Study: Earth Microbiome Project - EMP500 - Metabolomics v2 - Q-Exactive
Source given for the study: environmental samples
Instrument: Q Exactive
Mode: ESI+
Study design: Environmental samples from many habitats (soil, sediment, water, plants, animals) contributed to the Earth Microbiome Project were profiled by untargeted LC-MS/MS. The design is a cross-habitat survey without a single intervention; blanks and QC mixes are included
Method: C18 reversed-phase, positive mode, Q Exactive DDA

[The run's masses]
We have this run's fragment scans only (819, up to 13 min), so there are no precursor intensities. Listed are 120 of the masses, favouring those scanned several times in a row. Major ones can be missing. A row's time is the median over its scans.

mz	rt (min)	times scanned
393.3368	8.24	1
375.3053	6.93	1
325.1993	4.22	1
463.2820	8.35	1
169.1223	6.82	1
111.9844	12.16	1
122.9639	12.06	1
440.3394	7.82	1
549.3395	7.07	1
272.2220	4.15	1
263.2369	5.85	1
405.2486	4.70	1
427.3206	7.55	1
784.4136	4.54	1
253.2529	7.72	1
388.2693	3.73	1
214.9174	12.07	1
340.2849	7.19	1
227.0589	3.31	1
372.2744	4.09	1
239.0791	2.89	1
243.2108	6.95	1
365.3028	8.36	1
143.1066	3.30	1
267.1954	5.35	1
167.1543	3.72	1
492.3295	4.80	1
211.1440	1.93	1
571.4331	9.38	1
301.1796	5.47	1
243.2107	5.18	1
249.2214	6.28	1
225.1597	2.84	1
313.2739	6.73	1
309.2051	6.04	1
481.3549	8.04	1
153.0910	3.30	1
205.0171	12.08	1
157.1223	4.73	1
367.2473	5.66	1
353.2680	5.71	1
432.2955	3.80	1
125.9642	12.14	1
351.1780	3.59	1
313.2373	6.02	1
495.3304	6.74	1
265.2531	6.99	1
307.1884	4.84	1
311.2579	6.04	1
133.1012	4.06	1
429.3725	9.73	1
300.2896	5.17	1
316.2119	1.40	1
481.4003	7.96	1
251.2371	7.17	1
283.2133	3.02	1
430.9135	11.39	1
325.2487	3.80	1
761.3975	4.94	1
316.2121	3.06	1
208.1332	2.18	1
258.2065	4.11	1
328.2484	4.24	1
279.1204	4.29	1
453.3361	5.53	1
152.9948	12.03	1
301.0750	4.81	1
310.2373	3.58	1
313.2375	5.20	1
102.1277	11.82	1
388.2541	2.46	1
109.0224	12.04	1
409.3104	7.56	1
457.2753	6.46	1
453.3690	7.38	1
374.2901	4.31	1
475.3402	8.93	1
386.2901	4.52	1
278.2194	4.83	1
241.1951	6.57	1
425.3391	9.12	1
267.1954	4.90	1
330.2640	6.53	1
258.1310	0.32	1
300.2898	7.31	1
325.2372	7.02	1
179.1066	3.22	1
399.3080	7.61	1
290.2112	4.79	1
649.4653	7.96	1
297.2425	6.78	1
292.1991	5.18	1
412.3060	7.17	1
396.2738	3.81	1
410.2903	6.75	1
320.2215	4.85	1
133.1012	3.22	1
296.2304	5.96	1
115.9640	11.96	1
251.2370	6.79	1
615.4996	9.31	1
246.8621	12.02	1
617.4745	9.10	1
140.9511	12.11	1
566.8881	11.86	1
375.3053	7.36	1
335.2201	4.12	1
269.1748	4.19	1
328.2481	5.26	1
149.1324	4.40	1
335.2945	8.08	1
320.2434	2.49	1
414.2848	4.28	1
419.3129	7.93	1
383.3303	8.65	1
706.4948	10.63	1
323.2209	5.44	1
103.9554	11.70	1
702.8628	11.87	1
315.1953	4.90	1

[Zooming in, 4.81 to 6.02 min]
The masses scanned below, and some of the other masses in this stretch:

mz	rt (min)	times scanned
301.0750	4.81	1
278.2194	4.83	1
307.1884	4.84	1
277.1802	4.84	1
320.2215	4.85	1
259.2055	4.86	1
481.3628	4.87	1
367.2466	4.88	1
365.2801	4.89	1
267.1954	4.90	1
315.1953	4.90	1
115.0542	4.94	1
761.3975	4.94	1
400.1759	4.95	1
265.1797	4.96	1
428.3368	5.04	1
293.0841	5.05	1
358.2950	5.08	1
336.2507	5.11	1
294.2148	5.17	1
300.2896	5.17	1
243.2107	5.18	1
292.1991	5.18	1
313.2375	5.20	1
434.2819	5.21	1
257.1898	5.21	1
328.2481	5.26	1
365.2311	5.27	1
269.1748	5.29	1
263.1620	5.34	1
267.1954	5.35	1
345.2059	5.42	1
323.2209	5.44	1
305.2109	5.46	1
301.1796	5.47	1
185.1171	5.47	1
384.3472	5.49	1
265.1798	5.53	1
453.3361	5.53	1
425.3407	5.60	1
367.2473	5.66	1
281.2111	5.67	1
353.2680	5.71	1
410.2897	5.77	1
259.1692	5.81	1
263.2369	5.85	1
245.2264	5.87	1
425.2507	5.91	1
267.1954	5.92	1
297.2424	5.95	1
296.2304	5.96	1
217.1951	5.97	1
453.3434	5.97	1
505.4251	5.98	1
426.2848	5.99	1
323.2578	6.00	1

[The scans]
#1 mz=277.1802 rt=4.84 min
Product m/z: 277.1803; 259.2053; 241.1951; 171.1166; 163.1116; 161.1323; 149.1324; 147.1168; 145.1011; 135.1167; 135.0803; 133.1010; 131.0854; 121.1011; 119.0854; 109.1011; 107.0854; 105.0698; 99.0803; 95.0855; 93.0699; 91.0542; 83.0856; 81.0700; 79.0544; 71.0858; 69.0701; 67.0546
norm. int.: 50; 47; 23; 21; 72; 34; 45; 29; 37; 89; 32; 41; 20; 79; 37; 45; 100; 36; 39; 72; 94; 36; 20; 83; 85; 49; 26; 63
The ion is C17H25O3+. Confidence 1.00.
Peak formulas, by exact mass:
67.0546 C5H7+
69.0701 C5H9+
71.0858 C5H11+
79.0544 C6H7+
81.0700 C6H9+
83.0856 C6H11+
91.0542 C7H7+
93.0699 C7H9+
95.0855 C7H11+
99.0803 C6H11O+
105.0698 C8H9+
107.0854 C8H11+
109.1011 C8H13+
119.0854 C9H11+
131.0854 C10H11+
135.0803 C9H11O+
145.1011 C11H13+
147.1168 C11H15+
149.1324 C11H17+
161.1323 C12H17+
163.1116 C11H15O+
171.1166 C13H15+
277.1803 C17H25O3+ (precursor)

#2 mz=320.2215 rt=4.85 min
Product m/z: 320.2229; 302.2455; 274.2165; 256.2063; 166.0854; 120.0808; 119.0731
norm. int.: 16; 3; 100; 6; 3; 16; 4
C19H30NO3+; most likely C19H29NO3 as [M+H]+. No structure assigned. Confidence 0.80.
Peak formulas, by exact mass:
120.0808 C8H10N+
256.2063 C18H26N+
274.2165 C18H28NO+
320.2229 C19H30NO3+ (precursor)

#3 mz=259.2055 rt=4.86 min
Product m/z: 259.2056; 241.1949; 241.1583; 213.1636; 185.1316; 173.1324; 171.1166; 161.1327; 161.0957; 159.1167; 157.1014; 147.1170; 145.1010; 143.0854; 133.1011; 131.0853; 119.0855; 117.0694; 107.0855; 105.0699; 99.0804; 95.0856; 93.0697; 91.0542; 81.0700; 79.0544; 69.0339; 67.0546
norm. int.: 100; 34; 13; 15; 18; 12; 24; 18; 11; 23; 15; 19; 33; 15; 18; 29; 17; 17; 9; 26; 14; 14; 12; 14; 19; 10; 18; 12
The ion is C18H27O+. Confidence 1.00. Likely class: Fatty Acyls.
Peak formulas, by exact mass:
67.0546 C5H7+
69.0339 C4H5O+
79.0544 C6H7+
81.0700 C6H9+
91.0542 C7H7+
93.0697 C7H9+
95.0856 C7H11+
99.0804 C6H11O+
105.0699 C8H9+
107.0855 C8H11+
117.0694 C9H9+
119.0855 C9H11+
131.0853 C10H11+
143.0854 C11H11+
145.1010 C11H13+
147.1170 C11H15+
157.1014 C12H13+
159.1167 C12H15+
161.0957 C11H13O+
161.1327 C12H17+
171.1166 C13H15+
173.1324 C13H17+
185.1316 C14H17+
213.1636 C16H21+
241.1949 C18H25+
259.2056 C18H27O+ (precursor)

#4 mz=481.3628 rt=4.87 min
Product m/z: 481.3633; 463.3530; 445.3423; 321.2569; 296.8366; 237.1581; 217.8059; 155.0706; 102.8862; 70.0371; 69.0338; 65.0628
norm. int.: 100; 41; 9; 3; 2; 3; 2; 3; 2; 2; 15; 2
Ion formula probably C27H49N2O5+. Confidence 0.59.
Peak formulas, by exact mass:
69.0338 C4H5O+
155.0706 C8H11O3+
321.2569 C24H33+
445.3423 C27H45N2O3+
463.3530 C27H47N2O4+
481.3633 C27H49N2O5+ (precursor)

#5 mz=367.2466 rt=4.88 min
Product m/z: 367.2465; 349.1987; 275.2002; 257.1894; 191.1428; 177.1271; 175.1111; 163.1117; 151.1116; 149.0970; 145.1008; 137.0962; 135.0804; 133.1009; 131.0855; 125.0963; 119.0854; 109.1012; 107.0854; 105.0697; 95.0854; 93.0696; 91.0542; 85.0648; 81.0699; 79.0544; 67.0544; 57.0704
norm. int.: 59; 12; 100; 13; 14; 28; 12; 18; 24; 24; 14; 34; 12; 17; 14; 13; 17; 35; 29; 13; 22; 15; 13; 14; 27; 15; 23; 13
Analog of MG 18:3; mass difference +13.9793, +O -H2. That gives C21H34O5 ([M+H]+). Likely change: CH2 oxidized to a carbonyl. The formula is firmer than the structure.
Peak formulas, by exact mass:
57.0704 C4H9+
67.0544 C5H7+
79.0544 C6H7+
81.0699 C6H9+
85.0648 C5H9O+
91.0542 C7H7+
93.0696 C7H9+
95.0854 C7H11+
105.0697 C8H9+
107.0854 C8H11+
109.1012 C8H13+
119.0854 C9H11+
131.0855 C10H11+
135.0804 C9H11O+
137.0962 C9H13O+
145.1008 C11H13+
149.0970 C10H13O+
151.1116 C10H15O+
163.1117 C11H15O+
175.1111 C12H15O+
177.1271 C12H17O+
191.1428 C13H19O+
257.1894 C18H25O+
275.2002 C18H27O2+
367.2465 C21H35O5+ (precursor)

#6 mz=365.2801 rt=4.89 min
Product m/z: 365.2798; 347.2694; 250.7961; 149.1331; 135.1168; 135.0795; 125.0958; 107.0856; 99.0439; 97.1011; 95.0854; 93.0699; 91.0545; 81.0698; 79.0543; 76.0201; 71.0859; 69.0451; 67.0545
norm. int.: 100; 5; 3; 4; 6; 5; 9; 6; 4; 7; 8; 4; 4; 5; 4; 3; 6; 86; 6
C21H37N2O3+; most likely C21H36N2O3 as [M+H]+. No structure assigned. Confidence 0.79.
Peak formulas, by exact mass:
67.0545 C5H7+
69.0451 C3H5N2+
71.0859 C5H11+
79.0543 C6H7+
81.0698 C6H9+
91.0545 C7H7+
93.0699 C7H9+
95.0854 C7H11+
97.1011 C7H13+
99.0439 C5H7O2+
107.0856 C8H11+
125.0958 C8H13O+
149.1331 C11H17+
347.2694 C21H35N2O2+
365.2798 C21H37N2O3+ (precursor)

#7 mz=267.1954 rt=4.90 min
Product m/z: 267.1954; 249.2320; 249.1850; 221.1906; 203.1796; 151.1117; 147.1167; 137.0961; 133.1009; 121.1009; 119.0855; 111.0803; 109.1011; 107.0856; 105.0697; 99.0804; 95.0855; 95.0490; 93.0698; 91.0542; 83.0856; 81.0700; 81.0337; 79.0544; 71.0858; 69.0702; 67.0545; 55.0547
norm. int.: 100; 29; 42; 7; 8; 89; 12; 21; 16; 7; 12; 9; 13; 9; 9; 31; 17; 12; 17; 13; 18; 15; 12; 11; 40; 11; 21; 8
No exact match. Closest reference: FA 18:3;O ([M+H]+ 295.2268), shifted by -28.0313 (-C2H4). So [M+H]+ of C16H26O3. Suggests C2H4 fewer (chain two carbons shorter). The link is tentative.
Peak formulas, by exact mass:
55.0547 C4H7+
67.0545 C5H7+
69.0702 C5H9+
71.0858 C5H11+
79.0544 C6H7+
81.0337 C5H5O+
81.0700 C6H9+
83.0856 C6H11+
91.0542 C7H7+
93.0698 C7H9+
95.0490 C6H7O+
95.0855 C7H11+
99.0804 C6H11O+
105.0697 C8H9+
107.0856 C8H11+
109.1011 C8H13+
119.0855 C9H11+
137.0961 C9H13O+
147.1167 C11H15+
151.1117 C10H15O+
249.1850 C16H25O2+
267.1954 C16H27O3+ (precursor)

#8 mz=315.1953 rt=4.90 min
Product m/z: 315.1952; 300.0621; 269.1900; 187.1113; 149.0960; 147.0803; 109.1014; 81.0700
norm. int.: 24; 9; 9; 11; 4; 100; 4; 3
The ion is C20H27O3+. Confidence 1.00.
Peak formulas, by exact mass:
147.0803 C10H11O+
187.1113 C13H15O+
269.1900 C19H25O+
315.1952 C20H27O3+ (precursor)

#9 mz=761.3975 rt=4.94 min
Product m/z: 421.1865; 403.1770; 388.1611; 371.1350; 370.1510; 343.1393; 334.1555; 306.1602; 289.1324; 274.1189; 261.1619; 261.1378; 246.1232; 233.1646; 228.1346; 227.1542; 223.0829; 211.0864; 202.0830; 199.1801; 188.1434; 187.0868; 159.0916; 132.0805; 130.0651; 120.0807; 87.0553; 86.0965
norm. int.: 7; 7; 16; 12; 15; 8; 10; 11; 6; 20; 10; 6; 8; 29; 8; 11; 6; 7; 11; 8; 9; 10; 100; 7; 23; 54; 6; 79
C39H53N8O8+; most likely C39H52N8O8 as [M+H]+. No structure assigned. Confidence 0.99. Likely class: Carboxylic acids and derivatives.
Peak formulas, by exact mass:
86.0965 C5H12N+
87.0553 C3H7N2O+
120.0807 C8H10N+
130.0651 C9H8N+
132.0805 C9H10N+
159.0916 C10H11N2+
187.0868 C11H11N2O+
188.1434 C13H18N+
199.1801 C11H23N2O+
211.0864 C13H11N2O+
223.0829 C9H11N4O3+
227.1542 C15H19N2+
228.1346 C10H18N3O3+
233.1646 C14H21N2O+
246.1232 C13H16N3O2+
261.1378 C18H17N2+
274.1189 C14H16N3O3+
306.1602 C19H20N3O+
334.1555 C20H20N3O2+
370.1510 C18H20N5O4+
371.1350 C18H19N4O5+
388.1611 C18H22N5O5+
403.1770 C23H23N4O3+

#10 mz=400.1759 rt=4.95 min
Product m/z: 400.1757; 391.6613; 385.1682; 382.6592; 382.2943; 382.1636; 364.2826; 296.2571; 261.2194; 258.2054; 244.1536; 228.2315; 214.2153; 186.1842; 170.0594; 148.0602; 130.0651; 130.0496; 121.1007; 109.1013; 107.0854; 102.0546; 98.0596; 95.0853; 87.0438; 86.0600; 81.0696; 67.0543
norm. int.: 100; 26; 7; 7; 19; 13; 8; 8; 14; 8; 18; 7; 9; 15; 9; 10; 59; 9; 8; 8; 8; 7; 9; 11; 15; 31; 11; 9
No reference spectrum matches. Formula: undetermined. Low-mass fragments fit 130.0651 C9H8N+, 130.0496 C5H8NO3+, 109.1013 C8H13+, 107.0854 C8H11+, 102.0546 C4H8NO2+, 98.0596 C5H8NO+, 95.0853 C7H11+, 87.0438 C4H7O2+, 86.0600 C4H8NO+, 81.0696 C6H9+, 67.0543 C5H7+. Possible markers: 130.0651 (indole methylene).

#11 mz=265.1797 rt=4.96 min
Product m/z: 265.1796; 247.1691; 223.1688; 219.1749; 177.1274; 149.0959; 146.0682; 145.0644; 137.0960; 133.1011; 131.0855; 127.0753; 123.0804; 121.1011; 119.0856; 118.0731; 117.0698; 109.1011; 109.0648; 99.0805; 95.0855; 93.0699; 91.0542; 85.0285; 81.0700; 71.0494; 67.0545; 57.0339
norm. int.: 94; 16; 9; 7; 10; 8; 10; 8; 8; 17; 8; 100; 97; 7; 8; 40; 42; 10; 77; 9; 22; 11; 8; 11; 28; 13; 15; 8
The ion is C16H25O3+. Confidence 1.00.
Peak formulas, by exact mass:
57.0339 C3H5O+
67.0545 C5H7+
71.0494 C4H7O+
81.0700 C6H9+
85.0285 C4H5O2+
91.0542 C7H7+
93.0699 C7H9+
95.0855 C7H11+
99.0805 C6H11O+
109.0648 C7H9O+
109.1011 C8H13+
117.0698 C9H9+
119.0856 C9H11+
123.0804 C8H11O+
127.0753 C7H11O2+
131.0855 C10H11+
137.0960 C9H13O+
145.0644 C10H9O+
149.0959 C10H13O+
177.1274 C12H17O+
219.1749 C15H23O+
223.1688 C14H23O2+
247.1691 C16H23O2+
265.1796 C16H25O3+ (precursor)

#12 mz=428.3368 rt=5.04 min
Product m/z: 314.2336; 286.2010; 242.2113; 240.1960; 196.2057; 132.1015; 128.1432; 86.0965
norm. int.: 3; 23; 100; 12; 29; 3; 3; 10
Formula only (level 4): ion C24H46NO5+; adduct uncertain.
Peak formulas, by exact mass:
86.0965 C5H12N+
196.2057 C13H26N+
240.1960 C14H26NO2+
242.2113 C14H28NO2+
286.2010 C15H28NO4+

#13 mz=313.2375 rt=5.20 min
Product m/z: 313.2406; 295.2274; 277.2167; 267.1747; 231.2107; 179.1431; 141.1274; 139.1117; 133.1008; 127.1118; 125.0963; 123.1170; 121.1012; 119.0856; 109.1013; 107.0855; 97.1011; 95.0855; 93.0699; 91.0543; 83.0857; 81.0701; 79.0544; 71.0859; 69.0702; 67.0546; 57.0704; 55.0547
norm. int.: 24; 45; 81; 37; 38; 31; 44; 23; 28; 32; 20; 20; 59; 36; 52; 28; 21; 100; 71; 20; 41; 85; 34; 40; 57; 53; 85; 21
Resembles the [M+H-H2O]+ spectrum of 8-hydroxy-8-(3-octyloxiran-2-yl)octanoic acid (CCCCCCCCC1OC1C(O)CCCCCCC(=O)O, m/z 297.2424); the precursor differs by +O. That gives C18H33O4+. Probably an extra oxygen (hydroxylated or oxidized form); the site is not known. Treat the relationship as a lead only.
Peak formulas, by exact mass:
55.0547 C4H7+
57.0704 C4H9+
67.0546 C5H7+
69.0702 C5H9+
71.0859 C5H11+
79.0544 C6H7+
81.0701 C6H9+
83.0857 C6H11+
93.0699 C7H9+
95.0855 C7H11+
97.1011 C7H13+
107.0855 C8H11+
109.1013 C8H13+
119.0856 C9H11+
123.1170 C9H15+
125.0963 C8H13O+
139.1117 C9H15O+
141.1274 C9H17O+
179.1431 C12H19O+
277.2167 C18H29O2+
295.2274 C18H31O3+
313.2406 C18H33O4+ (precursor)

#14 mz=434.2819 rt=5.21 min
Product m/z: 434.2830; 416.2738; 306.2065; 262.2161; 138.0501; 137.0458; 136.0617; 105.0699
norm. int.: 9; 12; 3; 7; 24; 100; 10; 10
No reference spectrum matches. Formula: undetermined. Low-mass fragments fit 137.0458 C5H5N4O+, 136.0617 C5H6N5+, 105.0699 C8H9+.

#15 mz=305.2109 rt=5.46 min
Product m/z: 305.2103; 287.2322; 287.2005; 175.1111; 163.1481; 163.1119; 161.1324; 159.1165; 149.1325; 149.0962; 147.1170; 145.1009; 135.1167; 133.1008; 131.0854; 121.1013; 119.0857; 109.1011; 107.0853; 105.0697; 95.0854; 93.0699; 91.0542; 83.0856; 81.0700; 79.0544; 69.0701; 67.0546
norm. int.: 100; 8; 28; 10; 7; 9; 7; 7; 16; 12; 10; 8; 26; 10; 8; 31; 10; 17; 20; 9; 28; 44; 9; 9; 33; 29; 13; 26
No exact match. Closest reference: FA 18:3;O ([M+H-H2O]+ 277.2162), shifted by +27.9949 (+CO). That gives C19H29O3+. The link is tentative.
Peak formulas, by exact mass:
67.0546 C5H7+
69.0701 C5H9+
79.0544 C6H7+
81.0700 C6H9+
83.0856 C6H11+
91.0542 C7H7+
93.0699 C7H9+
95.0854 C7H11+
105.0697 C8H9+
107.0853 C8H11+
109.1011 C8H13+
119.0857 C9H11+
131.0854 C10H11+
145.1009 C11H13+
147.1170 C11H15+
149.0962 C10H13O+
149.1325 C11H17+
159.1165 C12H15+
161.1324 C12H17+
163.1119 C11H15O+
163.1481 C12H19+
175.1111 C12H15O+
287.2005 C19H27O2+
305.2103 C19H29O3+ (precursor)

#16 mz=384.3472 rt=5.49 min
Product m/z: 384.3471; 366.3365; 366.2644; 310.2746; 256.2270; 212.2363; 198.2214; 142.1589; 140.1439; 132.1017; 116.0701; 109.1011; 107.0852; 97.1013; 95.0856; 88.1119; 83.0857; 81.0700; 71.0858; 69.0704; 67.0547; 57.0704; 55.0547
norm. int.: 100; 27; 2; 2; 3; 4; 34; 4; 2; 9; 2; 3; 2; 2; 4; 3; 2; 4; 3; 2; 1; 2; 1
The ion is C23H46NO3+. Confidence 0.98.
Peak formulas, by exact mass:
57.0704 C4H9+
67.0547 C5H7+
69.0704 C5H9+
71.0858 C5H11+
81.0700 C6H9+
83.0857 C6H11+
88.1119 C5H14N+
95.0856 C7H11+
97.1013 C7H13+
107.0852 C8H11+
109.1011 C8H13+
116.0701 C5H10NO2+
132.1017 C6H14NO2+
140.1439 C9H18N+
142.1589 C9H20N+
198.2214 C13H28N+
212.2363 C14H30N+
256.2270 C15H30NO2+
310.2746 C19H36NO2+
366.3365 C23H44NO2+
384.3471 C23H46NO3+ (precursor)

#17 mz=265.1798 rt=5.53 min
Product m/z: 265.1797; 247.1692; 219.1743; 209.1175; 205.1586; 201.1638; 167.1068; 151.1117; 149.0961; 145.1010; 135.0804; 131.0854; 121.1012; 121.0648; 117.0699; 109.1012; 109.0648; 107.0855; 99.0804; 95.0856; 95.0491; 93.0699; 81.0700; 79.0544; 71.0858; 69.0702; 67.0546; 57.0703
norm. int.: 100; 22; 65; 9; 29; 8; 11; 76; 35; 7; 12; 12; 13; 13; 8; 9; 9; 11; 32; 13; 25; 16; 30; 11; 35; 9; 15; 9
Level 3: related to FA 18:3;O, with -C2H6 (-30.0470 Da). Formula C16H24O3, [M+H]+. The link is tentative.
Peak formulas, by exact mass:
57.0703 C4H9+
67.0546 C5H7+
69.0702 C5H9+
71.0858 C5H11+
79.0544 C6H7+
81.0700 C6H9+
93.0699 C7H9+
95.0491 C6H7O+
95.0856 C7H11+
99.0804 C6H11O+
107.0855 C8H11+
109.0648 C7H9O+
109.1012 C8H13+
117.0699 C9H9+
121.0648 C8H9O+
131.0854 C10H11+
135.0804 C9H11O+
145.1010 C11H13+
149.0961 C10H13O+
151.1117 C10H15O+
219.1743 C15H23O+
247.1692 C16H23O2+
265.1797 C16H25O3+ (precursor)

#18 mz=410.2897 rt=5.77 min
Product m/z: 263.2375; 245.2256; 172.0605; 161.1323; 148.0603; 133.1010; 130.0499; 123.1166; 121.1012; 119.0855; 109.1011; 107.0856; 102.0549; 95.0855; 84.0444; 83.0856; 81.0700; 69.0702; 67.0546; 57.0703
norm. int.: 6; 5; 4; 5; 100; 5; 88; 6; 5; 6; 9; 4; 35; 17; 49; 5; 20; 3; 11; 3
C23H40NO5+; most likely C23H39NO5 as [M+H]+. No structure assigned. Confidence 0.97. Likely class: Carboxylic acids and derivatives.
Peak formulas, by exact mass:
67.0546 C5H7+
81.0700 C6H9+
83.0856 C6H11+
84.0444 C4H6NO+
95.0855 C7H11+
102.0549 C4H8NO2+
107.0856 C8H11+
109.1011 C8H13+
119.0855 C9H11+
123.1166 C9H15+
130.0499 C5H8NO3+
148.0603 C5H10NO4+
161.1323 C12H17+
245.2256 C18H29+
263.2375 C18H31O+

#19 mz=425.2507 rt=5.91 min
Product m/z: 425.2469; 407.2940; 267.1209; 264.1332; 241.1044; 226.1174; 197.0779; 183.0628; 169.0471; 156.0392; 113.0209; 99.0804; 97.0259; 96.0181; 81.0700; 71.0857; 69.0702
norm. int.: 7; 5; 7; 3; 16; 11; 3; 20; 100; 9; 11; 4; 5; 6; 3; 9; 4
Ion formula probably C21H38NaO7+. This ion alone may not settle the call. Confidence 0.50.
Peak formulas, by exact mass:
69.0702 C5H9+
71.0857 C5H11+
97.0259 C3H6NaO2+
113.0209 C3H6NaO3+
169.0471 C6H10NaO4+
183.0628 C7H12NaO4+
241.1044 C10H18NaO5+
267.1209 C12H20NaO5+
425.2469 C21H38NaO7+ (precursor)

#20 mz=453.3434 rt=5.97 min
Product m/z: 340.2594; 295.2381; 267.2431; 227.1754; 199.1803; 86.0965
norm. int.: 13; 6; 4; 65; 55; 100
The ion is C24H45N4O4+. Confidence 1.00. Likely class: Carboxylic acids and derivatives.
Peak formulas, by exact mass:
86.0965 C5H12N+
199.1803 C11H23N2O+
227.1754 C12H23N2O2+
295.2381 C17H31N2O2+
340.2594 C18H34N3O3+

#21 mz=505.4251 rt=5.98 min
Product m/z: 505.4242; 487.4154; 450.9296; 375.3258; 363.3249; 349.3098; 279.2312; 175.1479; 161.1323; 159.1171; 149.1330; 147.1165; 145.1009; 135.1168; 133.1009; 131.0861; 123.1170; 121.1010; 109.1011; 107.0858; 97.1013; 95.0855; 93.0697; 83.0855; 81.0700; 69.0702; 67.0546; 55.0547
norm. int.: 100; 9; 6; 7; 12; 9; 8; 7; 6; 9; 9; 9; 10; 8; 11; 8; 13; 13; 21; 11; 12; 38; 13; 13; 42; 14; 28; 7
Formula C32H56O4 ([M+H]+), rings plus double bonds: 5. No structure assigned.
Peak formulas, by exact mass:
55.0547 C4H7+
67.0546 C5H7+
69.0702 C5H9+
81.0700 C6H9+
83.0855 C6H11+
93.0697 C7H9+
95.0855 C7H11+
97.1013 C7H13+
107.0858 C8H11+
109.1011 C8H13+
123.1170 C9H15+
131.0861 C10H11+
145.1009 C11H13+
147.1165 C11H15+
149.1330 C11H17+
159.1171 C12H15+
161.1323 C12H17+
175.1479 C13H19+
279.2312 C18H31O2+
349.3098 C23H41O2+
363.3249 C24H43O2+
375.3258 C25H43O2+
487.4154 C32H55O3+
505.4242 C32H57O4+ (precursor)

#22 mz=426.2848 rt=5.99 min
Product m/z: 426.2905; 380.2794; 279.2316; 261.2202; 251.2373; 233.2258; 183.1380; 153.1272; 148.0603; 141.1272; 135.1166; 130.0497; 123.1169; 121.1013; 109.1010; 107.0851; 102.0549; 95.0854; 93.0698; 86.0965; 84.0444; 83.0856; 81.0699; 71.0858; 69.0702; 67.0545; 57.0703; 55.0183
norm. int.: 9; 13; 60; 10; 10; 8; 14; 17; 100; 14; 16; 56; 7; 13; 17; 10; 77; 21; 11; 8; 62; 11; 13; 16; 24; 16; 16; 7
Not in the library, but it fragments like FA 19:2 amide of glutamic acid offset by +1.9793 = +O -CH2. Ion C23H40NO6+, neutral C23H39NO6. The link is tentative.
Peak formulas, by exact mass:
57.0703 C4H9+
67.0545 C5H7+
69.0702 C5H9+
71.0858 C5H11+
81.0699 C6H9+
83.0856 C6H11+
84.0444 C4H6NO+
93.0698 C7H9+
95.0854 C7H11+
102.0549 C4H8NO2+
107.0851 C8H11+
109.1010 C8H13+
123.1169 C9H15+
130.0497 C5H8NO3+
148.0603 C5H10NO4+
153.1272 C10H17O+
279.2316 C18H31O2+
380.2794 C22H38NO4+

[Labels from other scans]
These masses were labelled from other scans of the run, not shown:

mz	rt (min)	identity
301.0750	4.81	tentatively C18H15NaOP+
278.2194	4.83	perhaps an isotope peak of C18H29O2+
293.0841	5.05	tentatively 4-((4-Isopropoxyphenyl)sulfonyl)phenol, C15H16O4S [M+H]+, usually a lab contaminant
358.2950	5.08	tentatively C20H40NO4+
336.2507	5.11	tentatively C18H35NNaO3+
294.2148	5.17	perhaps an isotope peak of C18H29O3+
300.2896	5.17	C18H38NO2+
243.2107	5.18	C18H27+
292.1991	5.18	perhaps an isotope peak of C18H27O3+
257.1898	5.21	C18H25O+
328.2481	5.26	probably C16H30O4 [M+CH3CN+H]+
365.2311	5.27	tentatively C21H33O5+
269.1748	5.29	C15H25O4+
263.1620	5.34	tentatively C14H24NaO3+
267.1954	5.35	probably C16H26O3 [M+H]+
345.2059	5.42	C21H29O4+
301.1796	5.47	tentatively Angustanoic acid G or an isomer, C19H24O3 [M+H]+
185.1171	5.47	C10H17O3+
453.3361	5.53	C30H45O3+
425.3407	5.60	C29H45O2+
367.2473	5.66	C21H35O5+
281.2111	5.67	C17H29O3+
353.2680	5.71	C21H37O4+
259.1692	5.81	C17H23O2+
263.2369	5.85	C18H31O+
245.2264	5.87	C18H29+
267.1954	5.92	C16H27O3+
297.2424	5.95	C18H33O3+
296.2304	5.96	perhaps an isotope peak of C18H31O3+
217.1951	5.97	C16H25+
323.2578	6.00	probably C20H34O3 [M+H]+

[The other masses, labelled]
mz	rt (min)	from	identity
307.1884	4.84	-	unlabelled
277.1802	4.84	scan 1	C17H25O3+
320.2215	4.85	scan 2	probably C19H29NO3 [M+H]+
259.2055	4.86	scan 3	C18H27O+
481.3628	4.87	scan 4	tentatively C27H49N2O5+
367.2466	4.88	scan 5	probably C21H34O5 [M+H]+
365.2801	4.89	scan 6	probably C21H36N2O3 [M+H]+
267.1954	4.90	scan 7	probably C16H26O3 [M+H]+
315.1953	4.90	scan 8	C20H27O3+
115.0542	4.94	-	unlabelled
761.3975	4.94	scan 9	probably C39H52N8O8 [M+H]+
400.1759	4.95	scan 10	unlabelled
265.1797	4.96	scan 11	C16H25O3+
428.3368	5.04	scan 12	C24H46NO5+
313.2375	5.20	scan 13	C18H33O4+
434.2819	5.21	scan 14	unlabelled
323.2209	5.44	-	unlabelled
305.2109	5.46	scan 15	C19H29O3+
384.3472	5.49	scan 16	C23H46NO3+
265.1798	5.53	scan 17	probably C16H24O3 [M+H]+
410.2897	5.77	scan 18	probably C23H39NO5 [M+H]+
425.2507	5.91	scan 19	tentatively C21H38NaO7+
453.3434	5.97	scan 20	C24H45N4O4+
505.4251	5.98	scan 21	probably C32H56O4 [M+H]+
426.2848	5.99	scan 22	C23H40NO6+